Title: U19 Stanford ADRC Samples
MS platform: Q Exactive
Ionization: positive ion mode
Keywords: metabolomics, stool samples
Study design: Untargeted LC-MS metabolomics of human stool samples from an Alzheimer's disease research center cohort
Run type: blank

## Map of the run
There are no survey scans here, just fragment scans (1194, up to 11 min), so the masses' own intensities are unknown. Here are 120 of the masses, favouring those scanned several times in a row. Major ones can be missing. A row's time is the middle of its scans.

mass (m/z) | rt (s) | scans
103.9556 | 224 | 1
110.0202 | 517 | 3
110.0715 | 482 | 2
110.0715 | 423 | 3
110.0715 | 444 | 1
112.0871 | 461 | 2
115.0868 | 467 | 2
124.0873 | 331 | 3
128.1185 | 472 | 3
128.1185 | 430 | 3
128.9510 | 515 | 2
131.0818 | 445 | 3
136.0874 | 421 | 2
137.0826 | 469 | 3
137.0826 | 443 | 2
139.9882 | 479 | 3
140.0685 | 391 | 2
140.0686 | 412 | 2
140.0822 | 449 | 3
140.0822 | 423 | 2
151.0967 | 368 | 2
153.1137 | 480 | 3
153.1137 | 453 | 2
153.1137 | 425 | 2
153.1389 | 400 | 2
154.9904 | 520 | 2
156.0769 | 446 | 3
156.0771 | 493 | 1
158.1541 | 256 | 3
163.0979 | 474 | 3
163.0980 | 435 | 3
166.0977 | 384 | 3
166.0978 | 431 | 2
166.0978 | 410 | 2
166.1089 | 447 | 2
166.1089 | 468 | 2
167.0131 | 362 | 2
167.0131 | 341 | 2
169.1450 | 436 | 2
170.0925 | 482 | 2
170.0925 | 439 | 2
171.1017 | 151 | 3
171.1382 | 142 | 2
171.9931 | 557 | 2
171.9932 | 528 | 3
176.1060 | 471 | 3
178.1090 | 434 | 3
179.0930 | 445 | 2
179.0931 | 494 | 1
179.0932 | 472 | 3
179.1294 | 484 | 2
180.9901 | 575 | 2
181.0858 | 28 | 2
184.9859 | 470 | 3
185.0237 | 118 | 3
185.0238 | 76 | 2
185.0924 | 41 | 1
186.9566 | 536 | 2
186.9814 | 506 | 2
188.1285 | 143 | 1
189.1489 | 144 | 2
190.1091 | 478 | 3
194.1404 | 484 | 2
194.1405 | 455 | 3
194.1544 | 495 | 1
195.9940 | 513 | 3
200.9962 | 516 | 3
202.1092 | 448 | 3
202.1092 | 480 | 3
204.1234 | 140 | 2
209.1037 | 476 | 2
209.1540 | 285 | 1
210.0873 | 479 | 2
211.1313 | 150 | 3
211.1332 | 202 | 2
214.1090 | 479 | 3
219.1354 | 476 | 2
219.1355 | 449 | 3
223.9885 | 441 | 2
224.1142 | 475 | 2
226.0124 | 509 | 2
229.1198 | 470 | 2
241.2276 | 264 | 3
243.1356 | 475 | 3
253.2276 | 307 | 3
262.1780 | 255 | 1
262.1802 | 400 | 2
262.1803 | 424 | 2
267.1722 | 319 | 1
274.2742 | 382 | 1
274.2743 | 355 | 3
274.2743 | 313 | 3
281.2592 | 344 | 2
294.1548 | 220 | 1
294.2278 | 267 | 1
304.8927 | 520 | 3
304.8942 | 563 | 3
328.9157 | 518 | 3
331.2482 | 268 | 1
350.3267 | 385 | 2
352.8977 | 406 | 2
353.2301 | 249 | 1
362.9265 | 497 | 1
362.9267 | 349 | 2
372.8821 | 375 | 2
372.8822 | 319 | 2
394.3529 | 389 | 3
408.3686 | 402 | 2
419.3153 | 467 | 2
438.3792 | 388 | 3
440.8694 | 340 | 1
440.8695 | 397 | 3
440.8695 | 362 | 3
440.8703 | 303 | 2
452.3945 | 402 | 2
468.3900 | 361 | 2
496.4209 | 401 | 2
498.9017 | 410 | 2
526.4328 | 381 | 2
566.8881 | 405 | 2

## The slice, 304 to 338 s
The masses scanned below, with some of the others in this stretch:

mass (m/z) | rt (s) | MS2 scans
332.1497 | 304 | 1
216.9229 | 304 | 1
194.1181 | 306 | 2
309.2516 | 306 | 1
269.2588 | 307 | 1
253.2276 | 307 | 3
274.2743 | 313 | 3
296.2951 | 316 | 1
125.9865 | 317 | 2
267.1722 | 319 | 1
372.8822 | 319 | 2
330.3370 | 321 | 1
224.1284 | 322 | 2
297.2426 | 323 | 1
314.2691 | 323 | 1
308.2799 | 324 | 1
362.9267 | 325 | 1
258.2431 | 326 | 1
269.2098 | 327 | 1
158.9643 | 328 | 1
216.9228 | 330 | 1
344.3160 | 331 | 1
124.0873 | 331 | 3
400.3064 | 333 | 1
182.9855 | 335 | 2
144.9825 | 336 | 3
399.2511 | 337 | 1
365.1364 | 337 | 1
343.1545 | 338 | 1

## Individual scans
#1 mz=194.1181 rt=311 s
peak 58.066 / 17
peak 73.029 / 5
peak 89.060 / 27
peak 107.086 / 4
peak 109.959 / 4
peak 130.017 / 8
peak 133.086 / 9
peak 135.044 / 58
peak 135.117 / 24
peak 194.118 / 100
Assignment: Ion formula probably C11H16NO2+. Confidence 0.80.
Annotated peaks:
  58.066 = C3H8N+ loss of C8H8O2
  73.029 = C3H5O2+ loss of C8H11N
  107.086 = C8H11+ loss of C3H5NO2
  135.044 = C8H7O2+ loss of C3H9N
  135.117 = C10H15+ loss of CHNO2
  194.118 = C11H16NO2+ precursor

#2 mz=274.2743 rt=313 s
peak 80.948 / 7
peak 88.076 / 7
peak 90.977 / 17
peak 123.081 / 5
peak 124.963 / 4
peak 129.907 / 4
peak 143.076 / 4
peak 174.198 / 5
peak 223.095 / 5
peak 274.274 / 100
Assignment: Ion formula probably C16H36NO2+.

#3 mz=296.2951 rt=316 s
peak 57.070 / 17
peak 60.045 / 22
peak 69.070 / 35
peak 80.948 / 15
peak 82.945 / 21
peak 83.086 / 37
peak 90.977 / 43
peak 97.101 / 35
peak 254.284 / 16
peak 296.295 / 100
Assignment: Ion C19H38NO+, likely [M+H]+ of C19H37NO; structure open. Confidence 0.74.
Annotated peaks:
  57.070 = C4H9+
  60.045 = C2H6NO+
  69.070 = C5H9+
  83.086 = C6H11+
  97.101 = C7H13+ loss of C12H25NO
  254.284 = C17H36N+ loss of C2H2O
  296.295 = C19H38NO+ precursor

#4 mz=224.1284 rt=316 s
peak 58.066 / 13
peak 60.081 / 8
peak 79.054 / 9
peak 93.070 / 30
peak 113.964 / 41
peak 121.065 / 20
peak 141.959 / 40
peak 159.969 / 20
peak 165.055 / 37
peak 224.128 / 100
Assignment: The ion is C12H18NO3+. Confidence 1.00.
Annotated peaks:
  58.066 = C3H8N+ loss of C9H10O3
  60.081 = C3H10N+ loss of C9H8O3
  79.054 = C6H7+ loss of C6H11NO3
  93.070 = C7H9+ loss of C5H9NO3
  121.065 = C8H9O+ loss of C4H9NO2
  165.055 = C9H9O3+ loss of C3H9N
  224.128 = C12H18NO3+ precursor

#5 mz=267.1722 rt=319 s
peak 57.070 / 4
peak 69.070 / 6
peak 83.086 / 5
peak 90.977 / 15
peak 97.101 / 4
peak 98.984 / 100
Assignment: [M+H]+ of C12H27O4P; best candidate, uncertain: Tributyl phosphate, CCCCOP(=O)(OCCCC)OCCCC. Confidence 0.60. Class: Organic phosphoric acids and derivatives.
Annotated peaks:
  57.070 = C4H9+
  69.070 = C5H9+
  83.086 = C6H11+
  97.101 = C7H13+
  98.984 = H4O4P+ loss of C12H24
Chance of each structure for C12H27O4P [M+H]+:
  Tributyl phosphate, CCCCOP(=O)(OCCCC)OCCCC: 0.60
  Triisobutyl phosphate, CC(C)COP(=O)(OCC(C)C)OCC(C)C: 0.06
  none of these: 0.34

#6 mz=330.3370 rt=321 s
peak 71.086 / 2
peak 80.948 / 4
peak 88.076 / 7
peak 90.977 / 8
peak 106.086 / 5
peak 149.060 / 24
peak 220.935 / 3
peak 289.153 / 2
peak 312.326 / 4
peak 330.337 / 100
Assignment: The ion is C20H44NO2+.

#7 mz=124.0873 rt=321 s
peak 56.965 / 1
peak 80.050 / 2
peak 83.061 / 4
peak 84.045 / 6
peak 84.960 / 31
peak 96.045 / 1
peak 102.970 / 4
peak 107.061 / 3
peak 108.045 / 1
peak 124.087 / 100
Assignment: Ion formula probably C6H10N3+. This spectrum alone may not be enough to confirm it.

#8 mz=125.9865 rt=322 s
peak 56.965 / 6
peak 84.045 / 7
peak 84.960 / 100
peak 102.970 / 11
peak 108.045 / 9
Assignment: Reads as calcium adduct ion (CaC3H4NO2+). Confidence 0.65.

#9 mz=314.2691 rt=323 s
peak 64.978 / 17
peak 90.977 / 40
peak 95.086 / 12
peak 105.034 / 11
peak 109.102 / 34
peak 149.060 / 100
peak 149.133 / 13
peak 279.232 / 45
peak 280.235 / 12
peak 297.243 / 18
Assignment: Ion C18H36NO3+, likely [M+NH4]+ of C18H32O3; structure open.

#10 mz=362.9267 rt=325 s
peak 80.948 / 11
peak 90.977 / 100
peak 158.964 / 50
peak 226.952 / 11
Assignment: Reads as salt cluster ion. Confidence 0.80.

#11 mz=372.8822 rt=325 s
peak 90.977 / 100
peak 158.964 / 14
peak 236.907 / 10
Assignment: Reads as inorganic or metal-containing ion. Confidence 0.80.

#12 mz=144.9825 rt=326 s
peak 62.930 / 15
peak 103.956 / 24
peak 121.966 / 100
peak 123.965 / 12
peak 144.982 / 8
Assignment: Reads as inorganic or metal-containing ion. Confidence 0.80.

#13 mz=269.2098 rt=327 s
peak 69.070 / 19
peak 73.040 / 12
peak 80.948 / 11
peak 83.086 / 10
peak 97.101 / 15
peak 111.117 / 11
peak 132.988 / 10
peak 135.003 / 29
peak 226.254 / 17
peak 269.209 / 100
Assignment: Fragments with one fitting formula: 111.117 C8H15+, 97.101 C7H13+, 83.086 C6H11+, 69.070 C5H9+.

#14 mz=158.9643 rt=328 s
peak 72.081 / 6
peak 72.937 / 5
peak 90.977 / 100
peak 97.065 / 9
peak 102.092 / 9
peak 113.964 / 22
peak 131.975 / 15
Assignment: Reads as salt cluster ion. Confidence 0.80.

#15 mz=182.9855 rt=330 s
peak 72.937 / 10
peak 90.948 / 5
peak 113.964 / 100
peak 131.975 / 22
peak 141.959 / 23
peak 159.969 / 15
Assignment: Reads as inorganic or metal-containing ion. Confidence 0.80.

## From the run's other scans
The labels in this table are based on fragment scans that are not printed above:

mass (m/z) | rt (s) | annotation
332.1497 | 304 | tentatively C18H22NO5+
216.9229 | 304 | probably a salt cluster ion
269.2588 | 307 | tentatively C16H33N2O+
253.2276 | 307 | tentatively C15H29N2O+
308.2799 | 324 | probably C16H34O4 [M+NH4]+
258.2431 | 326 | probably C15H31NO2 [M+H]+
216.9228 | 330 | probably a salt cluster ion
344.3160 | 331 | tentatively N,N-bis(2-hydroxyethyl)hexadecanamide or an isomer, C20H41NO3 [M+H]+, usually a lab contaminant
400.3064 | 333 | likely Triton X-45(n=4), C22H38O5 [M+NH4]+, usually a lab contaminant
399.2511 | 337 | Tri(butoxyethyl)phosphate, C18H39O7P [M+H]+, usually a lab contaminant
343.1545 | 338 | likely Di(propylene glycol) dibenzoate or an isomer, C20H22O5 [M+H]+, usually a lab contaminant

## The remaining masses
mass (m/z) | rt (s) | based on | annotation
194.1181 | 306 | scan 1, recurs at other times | tentatively C11H16NO2+ (perhaps background, or a peak's tail)
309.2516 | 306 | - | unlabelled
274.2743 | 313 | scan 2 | tentatively C16H36NO2+
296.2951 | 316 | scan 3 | probably C19H37NO [M+H]+
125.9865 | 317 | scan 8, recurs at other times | probably a calcium adduct ion (perhaps background, or a peak's tail)
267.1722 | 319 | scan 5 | tentatively Tributyl phosphate, C12H27O4P [M+H]+, usually a lab contaminant
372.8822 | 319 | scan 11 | probably an inorganic or metal-containing ion
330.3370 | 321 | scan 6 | probably C20H44NO2+
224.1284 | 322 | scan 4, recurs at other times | C12H18NO3+ (perhaps background, or a peak's tail)
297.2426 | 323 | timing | probably [M+H]+ of the molecule that gives 314.2691 (C18H32O3)
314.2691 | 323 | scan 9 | probably C18H32O3 [M+NH4]+
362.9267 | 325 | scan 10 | probably a salt cluster ion
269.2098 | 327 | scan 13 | unlabelled
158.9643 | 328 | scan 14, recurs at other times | probably a salt cluster ion (perhaps background, or a peak's tail)
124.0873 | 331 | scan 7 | tentatively C6H10N3+
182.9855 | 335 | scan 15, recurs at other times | probably an inorganic or metal-containing ion (perhaps background, or a peak's tail)
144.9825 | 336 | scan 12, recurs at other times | probably an inorganic or metal-containing ion (perhaps background, or a peak's tail)
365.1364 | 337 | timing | probably [M+Na]+ of the molecule that gives 343.1545 (likely Di(propylene glycol) dibenzoate or an isomer), usually a lab contaminant

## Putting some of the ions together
- At 323 s, 2 masses probably come from one molecule, C18H32O3: 314.2691 [M+NH4]+ and 297.2426 [M+H]+.
- At 338 s, 2 masses probably come from one molecule, likely Di(propylene glycol) dibenzoate or an isomer (C20H22O5), usually a lab contaminant: 343.1545 [M+H]+ and 365.1364 [M+Na]+.